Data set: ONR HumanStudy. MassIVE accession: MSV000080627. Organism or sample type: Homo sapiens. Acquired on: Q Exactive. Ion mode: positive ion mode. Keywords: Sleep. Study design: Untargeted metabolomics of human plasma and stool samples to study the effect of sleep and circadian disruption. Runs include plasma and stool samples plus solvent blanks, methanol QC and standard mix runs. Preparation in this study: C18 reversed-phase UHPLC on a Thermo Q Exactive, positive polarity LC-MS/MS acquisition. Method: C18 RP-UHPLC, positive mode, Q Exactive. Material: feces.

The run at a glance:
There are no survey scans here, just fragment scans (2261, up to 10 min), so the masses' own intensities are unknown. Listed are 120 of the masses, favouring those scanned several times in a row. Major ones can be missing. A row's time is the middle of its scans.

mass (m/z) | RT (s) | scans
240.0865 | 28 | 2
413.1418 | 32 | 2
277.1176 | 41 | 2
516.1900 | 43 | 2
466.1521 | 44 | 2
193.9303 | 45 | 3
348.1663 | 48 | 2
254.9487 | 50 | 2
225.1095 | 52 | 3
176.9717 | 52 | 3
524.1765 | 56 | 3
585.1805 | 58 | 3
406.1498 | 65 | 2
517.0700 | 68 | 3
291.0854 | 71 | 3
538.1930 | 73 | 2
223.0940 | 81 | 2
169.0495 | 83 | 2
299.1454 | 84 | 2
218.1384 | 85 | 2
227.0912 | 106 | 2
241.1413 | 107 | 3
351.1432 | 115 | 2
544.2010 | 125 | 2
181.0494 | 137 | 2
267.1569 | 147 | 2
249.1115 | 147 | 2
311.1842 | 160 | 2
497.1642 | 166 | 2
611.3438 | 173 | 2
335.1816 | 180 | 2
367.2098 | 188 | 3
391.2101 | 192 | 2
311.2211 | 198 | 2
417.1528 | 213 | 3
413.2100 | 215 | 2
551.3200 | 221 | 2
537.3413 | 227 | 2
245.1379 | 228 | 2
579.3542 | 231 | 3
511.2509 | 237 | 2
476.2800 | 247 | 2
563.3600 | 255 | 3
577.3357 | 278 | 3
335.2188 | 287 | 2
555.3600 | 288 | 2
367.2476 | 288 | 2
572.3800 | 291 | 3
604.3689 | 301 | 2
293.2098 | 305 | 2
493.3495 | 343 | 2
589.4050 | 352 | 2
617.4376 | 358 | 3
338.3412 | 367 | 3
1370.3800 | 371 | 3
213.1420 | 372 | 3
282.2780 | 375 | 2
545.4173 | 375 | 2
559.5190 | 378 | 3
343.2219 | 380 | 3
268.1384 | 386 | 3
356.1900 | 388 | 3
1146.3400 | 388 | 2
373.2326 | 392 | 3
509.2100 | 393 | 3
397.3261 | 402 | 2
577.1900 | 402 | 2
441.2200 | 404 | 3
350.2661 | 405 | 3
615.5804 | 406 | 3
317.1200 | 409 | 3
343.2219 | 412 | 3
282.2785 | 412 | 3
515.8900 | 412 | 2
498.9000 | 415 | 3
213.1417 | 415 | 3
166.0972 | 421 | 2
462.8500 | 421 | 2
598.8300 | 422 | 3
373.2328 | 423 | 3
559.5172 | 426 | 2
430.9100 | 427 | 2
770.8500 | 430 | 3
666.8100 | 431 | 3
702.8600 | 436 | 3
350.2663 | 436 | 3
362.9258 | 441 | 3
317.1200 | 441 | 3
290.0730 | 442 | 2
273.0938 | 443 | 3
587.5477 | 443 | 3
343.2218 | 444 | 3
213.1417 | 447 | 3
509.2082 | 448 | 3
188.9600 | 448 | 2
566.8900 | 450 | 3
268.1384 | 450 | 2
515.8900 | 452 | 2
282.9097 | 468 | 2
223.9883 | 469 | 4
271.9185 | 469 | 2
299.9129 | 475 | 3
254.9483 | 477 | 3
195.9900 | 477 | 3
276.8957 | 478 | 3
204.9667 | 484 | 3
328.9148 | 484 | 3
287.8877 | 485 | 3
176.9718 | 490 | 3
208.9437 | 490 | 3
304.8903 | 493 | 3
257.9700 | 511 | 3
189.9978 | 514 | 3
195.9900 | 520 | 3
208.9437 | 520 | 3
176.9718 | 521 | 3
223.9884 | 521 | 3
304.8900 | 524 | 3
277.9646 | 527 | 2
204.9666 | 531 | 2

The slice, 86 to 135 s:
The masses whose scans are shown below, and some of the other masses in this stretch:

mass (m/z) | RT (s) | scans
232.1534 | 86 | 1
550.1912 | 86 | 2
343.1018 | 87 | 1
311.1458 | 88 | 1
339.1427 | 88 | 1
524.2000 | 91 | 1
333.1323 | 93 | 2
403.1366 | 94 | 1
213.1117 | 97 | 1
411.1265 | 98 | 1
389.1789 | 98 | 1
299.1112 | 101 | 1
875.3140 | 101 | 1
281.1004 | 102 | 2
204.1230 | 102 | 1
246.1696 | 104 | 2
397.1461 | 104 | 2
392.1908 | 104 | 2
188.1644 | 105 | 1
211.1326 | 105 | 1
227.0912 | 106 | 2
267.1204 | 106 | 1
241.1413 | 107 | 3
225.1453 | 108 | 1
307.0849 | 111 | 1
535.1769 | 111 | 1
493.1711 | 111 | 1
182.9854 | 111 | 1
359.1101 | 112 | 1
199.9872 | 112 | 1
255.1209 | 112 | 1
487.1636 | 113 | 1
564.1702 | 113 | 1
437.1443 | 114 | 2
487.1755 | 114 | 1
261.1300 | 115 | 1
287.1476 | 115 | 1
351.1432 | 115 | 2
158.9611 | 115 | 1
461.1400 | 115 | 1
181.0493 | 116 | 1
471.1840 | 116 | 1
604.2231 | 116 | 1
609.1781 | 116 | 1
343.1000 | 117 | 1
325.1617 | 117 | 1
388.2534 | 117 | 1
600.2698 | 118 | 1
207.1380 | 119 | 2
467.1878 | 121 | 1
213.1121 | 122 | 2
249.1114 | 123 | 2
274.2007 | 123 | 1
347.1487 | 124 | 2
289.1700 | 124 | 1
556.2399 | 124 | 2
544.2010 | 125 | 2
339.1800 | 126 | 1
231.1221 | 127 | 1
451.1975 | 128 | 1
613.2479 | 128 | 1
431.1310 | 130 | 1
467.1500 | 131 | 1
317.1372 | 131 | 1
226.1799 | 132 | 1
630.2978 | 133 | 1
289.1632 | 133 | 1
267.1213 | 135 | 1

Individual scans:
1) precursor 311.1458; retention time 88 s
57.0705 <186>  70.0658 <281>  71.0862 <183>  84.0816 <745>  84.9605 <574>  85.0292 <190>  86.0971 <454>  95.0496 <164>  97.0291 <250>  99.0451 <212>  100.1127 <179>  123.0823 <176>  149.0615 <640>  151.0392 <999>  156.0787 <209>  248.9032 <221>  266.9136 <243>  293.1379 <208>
Low-mass fragments fit 100.1127 C6H14N+, 99.0451 C5H7O2+, 86.0971 C5H12N+, 85.0292 C4H5O2+, 84.0816 C5H10N+, 71.0862 C5H11+, 70.0658 C4H8N+, 57.0705 C4H9+. Often a marker: 86.0971 (leucine or isoleucine immonium), 84.0816 (lysine or pipecolate immonium), 70.0658 (proline immonium); isomers are possible.

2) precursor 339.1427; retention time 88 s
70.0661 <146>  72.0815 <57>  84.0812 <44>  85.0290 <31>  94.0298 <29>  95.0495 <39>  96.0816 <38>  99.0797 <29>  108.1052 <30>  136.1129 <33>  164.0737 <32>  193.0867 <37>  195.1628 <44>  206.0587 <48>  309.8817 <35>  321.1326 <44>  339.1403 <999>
Losses from the precursor: H2O to 321.1326, C6H10O4 to 193.0867. Low-mass fragments fit 136.1129 C9H14N+, 96.0816 C6H10N+, 94.0298 C5H4NO+, 85.0290 C4H5O2+, 84.0812 C5H10N+, 72.0815 C4H10N+, 70.0661 C4H8N+. Often a marker: 84.0812 (lysine or pipecolate immonium), 70.0661 (proline immonium); isomers are possible.

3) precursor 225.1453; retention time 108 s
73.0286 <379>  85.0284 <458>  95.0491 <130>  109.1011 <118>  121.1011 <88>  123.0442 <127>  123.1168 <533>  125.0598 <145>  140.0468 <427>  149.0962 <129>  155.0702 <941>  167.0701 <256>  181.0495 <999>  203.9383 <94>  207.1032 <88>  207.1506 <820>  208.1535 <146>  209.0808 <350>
Low-mass fragments fit 73.0286 C3H5O2+.

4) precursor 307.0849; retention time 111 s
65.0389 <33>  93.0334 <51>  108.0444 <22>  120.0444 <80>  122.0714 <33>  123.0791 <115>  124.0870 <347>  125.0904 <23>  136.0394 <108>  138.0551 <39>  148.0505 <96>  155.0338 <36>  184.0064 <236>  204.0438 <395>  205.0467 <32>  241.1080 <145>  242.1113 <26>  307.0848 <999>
Likely Cc1cc(C)nc(NS(=O)(=O)c2ccc(NC=O)cc2)n1 (C13H14N4O3S, [M+H]+). (p = 0.73). Class: Benzene and substituted derivatives.
Structure candidates for C13H14N4O3S [M+H]+, most likely first:
- 0.73 Cc1cc(C)nc(NS(=O)(=O)c2ccc(NC=O)cc2)n1
- 0.27 not listed
Peaks:
- 65.0389 C5H5+
- 93.0334 C6H5O+
- 108.0444 C6H6NO+
- 120.0444 C7H6NO+ from *c1ccc(NC=O)cc1
- 122.0714 C6H8N3+ from *Nc1nc(C)cc(C)n1
- 124.0870 C6H10N3+ from *Nc1nc(C)cc(C)n1
- 136.0394 C7H6NO2+
- 138.0551 C7H8NO2+
- 148.0505 C7H6N3O+
- 184.0064 C7H6NO3S+ from *S(=O)(=O)c1ccc(NC=O)cc1
- 204.0438 C6H10N3O3S+
- 241.1080 C13H13N4O+ loss of H2O2S
- 307.0848 C13H15N4O3S+ precursor

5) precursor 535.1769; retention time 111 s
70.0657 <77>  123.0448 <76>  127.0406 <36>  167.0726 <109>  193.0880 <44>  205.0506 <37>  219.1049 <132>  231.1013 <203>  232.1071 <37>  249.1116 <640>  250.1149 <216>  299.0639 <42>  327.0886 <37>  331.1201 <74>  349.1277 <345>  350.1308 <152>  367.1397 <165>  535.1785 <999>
Low-mass fragments fit 70.0657 C4H8N+.

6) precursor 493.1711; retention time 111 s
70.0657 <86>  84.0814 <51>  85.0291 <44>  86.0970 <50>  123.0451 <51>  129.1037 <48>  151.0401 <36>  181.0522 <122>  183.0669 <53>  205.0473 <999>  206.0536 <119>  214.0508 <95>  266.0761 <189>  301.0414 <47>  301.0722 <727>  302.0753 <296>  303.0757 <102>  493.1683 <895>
Likely formula C22H30O11 ([M+Na]+, ion C22H30NaO11+). This scan alone may not settle the call. (p = 0.82).
Structure candidates for C22H30O11 [M+Na]+, most likely first:
- 0.15 COc1cc(C(O)C(CO)Oc2c(OC)cc(C(O)C(O)CO)cc2OC)cc(OC)c1O (in silico)
- 0.85 not listed
Peaks:
- 85.0291 C4H5O2+
- 123.0451 C7H7O2+
- 205.0473 C9H10NaO4+
- 493.1683 C22H30NaO11+ precursor

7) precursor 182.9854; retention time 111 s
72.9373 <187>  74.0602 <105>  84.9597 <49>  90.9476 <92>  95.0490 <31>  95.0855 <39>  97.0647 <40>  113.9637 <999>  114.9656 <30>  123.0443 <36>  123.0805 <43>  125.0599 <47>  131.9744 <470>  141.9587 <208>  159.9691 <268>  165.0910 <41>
Reads as inorganic or metal-containing ion. (p = 0.80)

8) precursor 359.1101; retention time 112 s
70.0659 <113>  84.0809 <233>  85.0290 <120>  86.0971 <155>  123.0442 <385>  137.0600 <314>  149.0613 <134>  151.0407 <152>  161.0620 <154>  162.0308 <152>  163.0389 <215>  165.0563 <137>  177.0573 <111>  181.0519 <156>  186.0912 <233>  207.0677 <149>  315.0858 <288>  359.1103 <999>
Low-mass fragments fit 86.0971 C5H12N+, 85.0290 C4H5O2+, 84.0809 C5H10N+, 70.0659 C4H8N+. Often a marker: 86.0971 (leucine or isoleucine immonium), 84.0809 (lysine or pipecolate immonium), 70.0659 (proline immonium); isomers are possible.

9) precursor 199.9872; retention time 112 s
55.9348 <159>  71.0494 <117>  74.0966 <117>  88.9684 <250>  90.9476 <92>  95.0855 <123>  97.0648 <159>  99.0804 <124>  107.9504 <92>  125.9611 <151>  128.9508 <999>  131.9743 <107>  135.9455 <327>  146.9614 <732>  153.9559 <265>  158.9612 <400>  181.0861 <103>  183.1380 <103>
Reads as inorganic or metal-containing ion. (p = 0.80)

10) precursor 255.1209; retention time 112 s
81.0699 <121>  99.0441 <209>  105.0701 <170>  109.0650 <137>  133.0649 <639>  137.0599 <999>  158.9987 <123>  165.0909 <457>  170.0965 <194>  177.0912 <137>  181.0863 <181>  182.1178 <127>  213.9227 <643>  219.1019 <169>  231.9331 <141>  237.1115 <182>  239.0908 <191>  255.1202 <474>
Best ion formula, uncertain: C13H19O5+. This ion alone may not settle the call. (p = 0.80).
Peaks:
- 81.0699 C6H9+
- 99.0441 C5H7O2+
- 105.0701 C8H9+
- 109.0650 C7H9O+
- 133.0649 C9H9O+
- 137.0599 C8H9O2+
- 165.0909 C10H13O2+ loss of C3H6O3
- 177.0912 C11H13O2+ loss of C2H6O3
- 181.0863 C10H13O3+ loss of C3H6O2
- 219.1019 C13H15O3+ loss of 2 H2O
- 237.1115 C13H17O4+ loss of H2O
- 239.0908 C12H15O5+ loss of CH4
- 255.1202 C13H19O5+ precursor

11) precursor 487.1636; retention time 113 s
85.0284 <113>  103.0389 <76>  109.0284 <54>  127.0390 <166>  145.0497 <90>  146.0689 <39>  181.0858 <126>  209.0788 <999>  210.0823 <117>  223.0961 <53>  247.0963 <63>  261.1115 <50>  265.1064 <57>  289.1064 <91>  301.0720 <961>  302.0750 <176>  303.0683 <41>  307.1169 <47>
Low-mass fragments fit 103.0389 C4H7O3+, 85.0284 C4H5O2+.

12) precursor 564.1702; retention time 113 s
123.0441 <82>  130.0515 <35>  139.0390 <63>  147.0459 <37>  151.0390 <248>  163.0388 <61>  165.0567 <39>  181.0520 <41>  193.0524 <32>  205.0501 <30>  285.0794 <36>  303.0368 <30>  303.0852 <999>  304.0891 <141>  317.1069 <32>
Best ion formula, uncertain: C26H30NO13+. (p = 0.85).
Peaks:
- 123.0441 C7H7O2+
- 139.0390 C7H7O3+
- 151.0390 C8H7O3+
- 163.0388 C9H7O3+
- 303.0852 C16H15O6+

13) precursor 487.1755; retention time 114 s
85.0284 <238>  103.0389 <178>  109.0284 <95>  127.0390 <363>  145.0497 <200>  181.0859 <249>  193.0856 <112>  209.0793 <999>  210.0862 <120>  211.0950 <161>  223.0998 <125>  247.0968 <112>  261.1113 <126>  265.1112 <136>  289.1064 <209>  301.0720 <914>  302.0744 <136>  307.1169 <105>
Low-mass fragments fit 103.0389 C4H7O3+, 85.0284 C4H5O2+.

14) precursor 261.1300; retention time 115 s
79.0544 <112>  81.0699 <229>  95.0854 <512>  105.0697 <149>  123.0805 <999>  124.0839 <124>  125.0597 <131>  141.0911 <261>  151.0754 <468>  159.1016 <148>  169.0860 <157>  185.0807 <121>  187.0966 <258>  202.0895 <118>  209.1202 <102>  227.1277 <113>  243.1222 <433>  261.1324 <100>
Formula candidates: C10H22NaO6+ 0.12. Low-mass fragments fit 105.0697 C8H9+, 95.0854 C7H11+, 81.0699 C6H9+, 79.0544 C6H7+.

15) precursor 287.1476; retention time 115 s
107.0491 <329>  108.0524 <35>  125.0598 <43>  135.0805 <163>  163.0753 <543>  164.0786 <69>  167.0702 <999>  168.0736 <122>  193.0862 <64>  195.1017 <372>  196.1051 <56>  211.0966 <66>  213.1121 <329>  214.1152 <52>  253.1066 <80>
Likely formula C14H22O6 ([M+H]+, ion C14H23O6+). (p = 0.86).
Structure candidates for C14H22O6 [M+H]+, most likely first:
- 0.14 COc1cc(CCCO)cc(OC)c1OC(CO)CO
- 0.86 not listed
Peaks:
- 107.0491 C7H7O+
- 125.0598 C7H9O2+
- 135.0805 C9H11O+
- 167.0702 C9H11O3+
- 193.0862 C11H13O3+
- 195.1017 C11H15O3+ loss of C3H8O3
- 211.0966 C11H15O4+ loss of C3H8O2
- 213.1121 C11H17O4+ loss of C3H6O2
- 253.1066 C13H17O5+

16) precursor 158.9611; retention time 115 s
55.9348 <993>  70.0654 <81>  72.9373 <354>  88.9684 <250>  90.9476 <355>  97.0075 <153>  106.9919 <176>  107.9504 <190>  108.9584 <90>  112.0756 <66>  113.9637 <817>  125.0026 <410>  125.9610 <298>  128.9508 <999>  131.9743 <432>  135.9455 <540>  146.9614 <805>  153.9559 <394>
Reads as inorganic or metal-containing ion. (p = 0.80)

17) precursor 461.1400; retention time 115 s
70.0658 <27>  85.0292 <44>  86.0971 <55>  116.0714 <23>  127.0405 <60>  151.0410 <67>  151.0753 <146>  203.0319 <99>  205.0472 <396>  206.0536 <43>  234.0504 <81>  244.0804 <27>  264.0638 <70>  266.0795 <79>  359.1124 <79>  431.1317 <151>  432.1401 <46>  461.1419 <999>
Losses from the precursor: CH2O to 431.1317. Low-mass fragments fit 116.0714 C5H10NO2+, 86.0971 C5H12N+, 85.0292 C4H5O2+, 70.0658 C4H8N+.

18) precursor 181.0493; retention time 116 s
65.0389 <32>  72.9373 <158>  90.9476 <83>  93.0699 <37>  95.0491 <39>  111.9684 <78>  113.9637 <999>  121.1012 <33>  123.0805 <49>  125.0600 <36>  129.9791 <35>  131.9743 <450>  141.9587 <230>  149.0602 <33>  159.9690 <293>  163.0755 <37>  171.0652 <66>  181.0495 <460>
The ion is C9H9O4+. Some main peaks are unassigned, so the spectrum may be mixed.

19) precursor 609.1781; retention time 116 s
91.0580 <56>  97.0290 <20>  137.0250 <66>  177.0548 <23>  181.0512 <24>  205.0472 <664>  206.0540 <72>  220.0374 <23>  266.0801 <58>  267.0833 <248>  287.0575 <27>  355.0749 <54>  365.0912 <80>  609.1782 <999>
Likely formula C26H34O15 ([M+Na]+, ion C26H34NaO15+). (p = 0.74).
Structure candidates for C26H34O15 [M+Na]+, most likely first:
- 0.12 COc1cc(C(=O)OCC2OC(Oc3c(OC)cc(C(O)C(O)CO)cc3OC)C(O)C(O)C2O)cc(OC)c1O (in silico)
- 0.04 COc1cc(C(=O)OCC2OC(OC(CO)C(O)c3cc(OC)c(O)c(OC)c3)C(O)C(O)C2O)cc(OC)c1O
- 0.84 not listed
Peaks:
- 205.0472 C9H10NaO4+
- 267.0833 C11H16NaO6+
- 287.0575 C15H11O6+
- 365.0912 C10H21O14+
- 609.1782 C26H34NaO15+ precursor

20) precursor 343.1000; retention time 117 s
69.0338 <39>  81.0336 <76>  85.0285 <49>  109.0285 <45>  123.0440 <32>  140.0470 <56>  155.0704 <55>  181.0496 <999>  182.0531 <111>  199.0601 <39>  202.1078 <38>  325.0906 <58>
Tentatively COc1cc(C(=O)OCC2OC(O)C(O)C(O)C2O)cc(OC)c1O or a related isomer (C15H20O10, [M+H-H2O]+). (p = 0.52).
Peaks:
- 81.0336 C5H5O+
- 85.0285 C4H5O2+
- 109.0285 C6H5O2+
- 155.0704 C8H11O3+
- 181.0496 C9H9O4+
- 325.0906 C15H17O8+ loss of H2O

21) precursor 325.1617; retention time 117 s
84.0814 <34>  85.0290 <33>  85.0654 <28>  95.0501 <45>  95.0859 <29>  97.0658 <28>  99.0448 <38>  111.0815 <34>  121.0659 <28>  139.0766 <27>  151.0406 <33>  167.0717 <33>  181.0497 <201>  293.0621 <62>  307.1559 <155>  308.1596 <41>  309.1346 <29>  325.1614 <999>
Low-mass fragments fit 121.0659 C8H9O+, 111.0815 C7H11O+, 99.0448 C5H7O2+, 97.0658 C6H9O+, 95.0859 C7H11+, 95.0501 C6H7O+, 85.0290 C4H5O2+, 84.0814 C5H10N+. Often a marker: 84.0814 (lysine or pipecolate immonium); isomers are possible.

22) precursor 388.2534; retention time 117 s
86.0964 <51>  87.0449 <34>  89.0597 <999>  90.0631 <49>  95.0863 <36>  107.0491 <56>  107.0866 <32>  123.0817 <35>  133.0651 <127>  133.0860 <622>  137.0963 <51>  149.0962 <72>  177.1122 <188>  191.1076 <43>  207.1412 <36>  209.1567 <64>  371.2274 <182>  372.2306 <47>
Likely Octaethylene glycol, OCCOCCOCCOCCOCCOCCOCCOCCO (C16H34O9, [M+NH4]+). (p = 0.85). Class: Organooxygen compounds.
Structure candidates for C16H34O9 [M+NH4]+, most likely first:
- 0.85 Octaethylene glycol, OCCOCCOCCOCCOCCOCCOCCOCCO
- 0.15 not listed
Peaks:
- 89.0597 C4H9O2+ from *CCOCCO
- 107.0491 C7H7O+
- 133.0651 C9H9O+
- 133.0860 C6H13O3+ from *CCOCCOCCO
- 137.0963 C9H13O+
- 149.0962 C10H13O+
- 177.1122 C8H17O4+ from *CCOCCOCCOCCO
- 191.1076 C12H15O2+
- 371.2274 C16H35O9+ loss of NH3

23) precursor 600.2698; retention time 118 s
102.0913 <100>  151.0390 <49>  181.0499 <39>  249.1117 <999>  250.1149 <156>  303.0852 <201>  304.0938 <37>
Tentatively Lyoniresinol 9'-glucoside, COc1cc(C2c3c(cc(OC)c(O)c3OC)CC(CO)C2COC2OC(CO)C(O)C(O)C2O)cc(OC)c1O or a related isomer (C28H38O13, [M+NH4]+). This scan alone may not settle the call. (p = 0.62).
Structure candidates for C28H38O13 [M+NH4]+, most likely first:
- 0.30 Lyoniresinol 9'-glucoside, COc1cc(C2c3c(cc(OC)c(O)c3OC)CC(CO)C2COC2OC(CO)C(O)C(O)C2O)cc(OC)c1O
- 0.03 5,5'-Dimethoxylariciresinol 4-O-glucoside, COc1cc(CC2COC(c3cc(OC)c(OC4OC(CO)C(O)C(O)C4O)c(OC)c3)C2CO)cc(OC)c1O
- 0.67 not listed
Peaks:
- 151.0390 C8H7O3+
- 249.1117 C14H17O4+
- 303.0852 C16H15O6+

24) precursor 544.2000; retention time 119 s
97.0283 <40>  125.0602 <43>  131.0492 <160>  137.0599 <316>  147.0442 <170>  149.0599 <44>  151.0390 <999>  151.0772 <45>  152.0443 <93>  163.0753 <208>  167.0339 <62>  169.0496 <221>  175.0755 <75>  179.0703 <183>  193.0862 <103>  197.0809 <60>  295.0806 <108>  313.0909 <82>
Best ion formula, uncertain: C24H34NO13+. (p = 0.59).
Structure candidates for C24H30O13 [M+NH4]+, most likely first:
- 0.32 COc1cc(C(=O)OCC23C4OC5(O)CC(C)(O4)C2(OC2OC(CO)C(O)C(O)C2O)CC53)ccc1O
- 0.07 COc1cc(C(=O)OCC2OC(OC34CC5C6(O)CC3(C)OC(O6)C54CO)C(O)C(O)C2O)ccc1O
- 0.03 COc1cc(C(=O)OCC2OC(OCC(O)C(O)c3ccc(O)c(OC)c3)C(O)C(O)C2O)ccc1O
- 0.58 not listed
Peaks:
- 97.0283 C5H5O2+
- 125.0602 C7H9O2+
- 131.0492 C9H7O+
- 137.0599 C8H9O2+
- 147.0442 C9H7O2+
- 149.0599 C9H9O2+
- 151.0390 C8H7O3+
- 163.0753 C10H11O2+
- 167.0339 C8H7O4+
- 169.0496 C8H9O4+
- 175.0755 C11H11O2+
- 179.0703 C10H11O3+
- 193.0862 C11H13O3+
- 197.0809 C10H13O4+
- 295.0806 C14H15O7+
- 313.0909 C14H17O8+

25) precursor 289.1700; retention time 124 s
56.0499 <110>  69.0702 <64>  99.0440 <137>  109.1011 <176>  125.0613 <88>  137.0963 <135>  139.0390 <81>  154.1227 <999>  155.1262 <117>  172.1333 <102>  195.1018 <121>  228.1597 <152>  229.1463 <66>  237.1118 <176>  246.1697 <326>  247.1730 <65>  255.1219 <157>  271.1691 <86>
Low-mass fragments fit 109.1011 C8H13+, 69.0702 C5H9+, 56.0499 C3H6N+.

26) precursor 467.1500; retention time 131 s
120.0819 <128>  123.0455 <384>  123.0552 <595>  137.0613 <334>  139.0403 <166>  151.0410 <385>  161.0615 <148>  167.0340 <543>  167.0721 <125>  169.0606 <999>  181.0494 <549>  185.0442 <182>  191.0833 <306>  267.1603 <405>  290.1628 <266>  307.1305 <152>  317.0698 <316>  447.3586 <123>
Low-mass fragments fit 120.0819 C8H10N+.

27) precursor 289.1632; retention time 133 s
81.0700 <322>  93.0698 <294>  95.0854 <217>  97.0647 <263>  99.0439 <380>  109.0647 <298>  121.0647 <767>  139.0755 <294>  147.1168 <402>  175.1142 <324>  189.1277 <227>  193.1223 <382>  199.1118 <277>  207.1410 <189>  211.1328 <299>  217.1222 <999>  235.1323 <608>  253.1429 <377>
Losses from the precursor: 2 H2O to 253.1429, 3 H2O to 235.1323. Low-mass fragments fit 147.1168 C11H15+, 95.0854 C7H11+, 93.0698 C7H9+, 81.0700 C6H9+.

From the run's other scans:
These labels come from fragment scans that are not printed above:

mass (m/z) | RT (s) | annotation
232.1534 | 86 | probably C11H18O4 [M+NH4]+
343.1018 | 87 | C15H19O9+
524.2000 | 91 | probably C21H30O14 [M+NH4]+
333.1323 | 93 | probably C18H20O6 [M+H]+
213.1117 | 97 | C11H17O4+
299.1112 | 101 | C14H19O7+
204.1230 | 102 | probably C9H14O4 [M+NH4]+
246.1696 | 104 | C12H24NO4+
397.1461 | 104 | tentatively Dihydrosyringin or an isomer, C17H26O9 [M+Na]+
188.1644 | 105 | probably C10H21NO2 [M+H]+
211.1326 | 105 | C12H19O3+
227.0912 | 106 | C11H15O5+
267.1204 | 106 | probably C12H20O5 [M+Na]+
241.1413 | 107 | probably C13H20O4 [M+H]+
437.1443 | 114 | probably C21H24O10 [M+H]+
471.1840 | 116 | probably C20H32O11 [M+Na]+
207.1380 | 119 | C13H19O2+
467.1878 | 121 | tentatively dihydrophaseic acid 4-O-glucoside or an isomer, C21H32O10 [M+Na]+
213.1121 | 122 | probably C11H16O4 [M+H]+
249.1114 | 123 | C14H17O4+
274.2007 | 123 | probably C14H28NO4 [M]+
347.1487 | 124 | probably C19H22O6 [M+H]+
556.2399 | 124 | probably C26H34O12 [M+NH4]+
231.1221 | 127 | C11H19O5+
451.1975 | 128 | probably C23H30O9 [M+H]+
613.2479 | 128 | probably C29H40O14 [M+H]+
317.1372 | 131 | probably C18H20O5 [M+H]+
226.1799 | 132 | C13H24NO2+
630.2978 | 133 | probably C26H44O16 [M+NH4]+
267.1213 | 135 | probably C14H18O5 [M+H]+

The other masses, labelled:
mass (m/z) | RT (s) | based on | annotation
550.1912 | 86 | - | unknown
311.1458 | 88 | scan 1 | unknown
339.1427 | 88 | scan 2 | unknown
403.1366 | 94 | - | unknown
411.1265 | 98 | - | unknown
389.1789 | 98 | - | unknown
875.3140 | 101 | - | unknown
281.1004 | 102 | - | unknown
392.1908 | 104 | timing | probably [M+NH4]+ of the molecule that gives 397.1461 (tentatively Dihydrosyringin or an isomer)
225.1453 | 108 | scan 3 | unknown
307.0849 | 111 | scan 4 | likely Cc1cc(C)nc(NS(=O)(=O)c2ccc(NC=O)cc2)n1, C13H14N4O3S [M+H]+
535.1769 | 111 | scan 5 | unknown
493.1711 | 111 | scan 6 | probably C22H30O11 [M+Na]+
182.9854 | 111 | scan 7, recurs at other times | probably an inorganic or metal-containing ion (perhaps background, or a peak's tail)
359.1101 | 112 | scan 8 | unknown
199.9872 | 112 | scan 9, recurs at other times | probably an inorganic or metal-containing ion (perhaps background, or a peak's tail)
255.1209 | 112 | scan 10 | tentatively C13H19O5+
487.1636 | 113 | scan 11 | unknown
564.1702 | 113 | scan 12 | tentatively C26H30NO13+
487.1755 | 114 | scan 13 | unknown
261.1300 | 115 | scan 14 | unknown
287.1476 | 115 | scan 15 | probably C14H22O6 [M+H]+
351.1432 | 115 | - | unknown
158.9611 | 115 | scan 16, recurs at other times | probably an inorganic or metal-containing ion (perhaps background, or a peak's tail)
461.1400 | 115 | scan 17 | unknown
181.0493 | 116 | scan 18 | probably C9H9O4+ (the spectrum may be mixed)
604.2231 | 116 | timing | probably [M+NH4]+ of the molecule that gives 609.1781 (C26H34O15)
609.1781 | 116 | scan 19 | probably C26H34O15 [M+Na]+
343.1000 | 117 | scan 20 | tentatively COc1cc(C(=O)OCC2OC(O)C(O)C(O)C2O)cc(OC)c1O or an isomer, C15H20O10 [M+H-H2O]+
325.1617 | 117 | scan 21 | unknown
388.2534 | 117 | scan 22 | likely Octaethylene glycol, C16H34O9 [M+NH4]+, usually a lab contaminant
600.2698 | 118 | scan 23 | tentatively Lyoniresinol 9'-glucoside or an isomer, C28H38O13 [M+NH4]+
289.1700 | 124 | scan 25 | unknown
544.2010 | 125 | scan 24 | tentatively C24H34NO13+
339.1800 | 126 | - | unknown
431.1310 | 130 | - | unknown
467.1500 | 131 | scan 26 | unknown
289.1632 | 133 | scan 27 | unknown

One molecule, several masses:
- At 104 s, 2 masses probably come from one molecule, tentatively Dihydrosyringin or an isomer (C17H26O9): 397.1461 [M+Na]+ and 392.1908 [M+NH4]+.
- At 116 s, 2 masses probably come from one molecule, C26H34O15: 609.1781 [M+Na]+ and 604.2231 [M+NH4]+.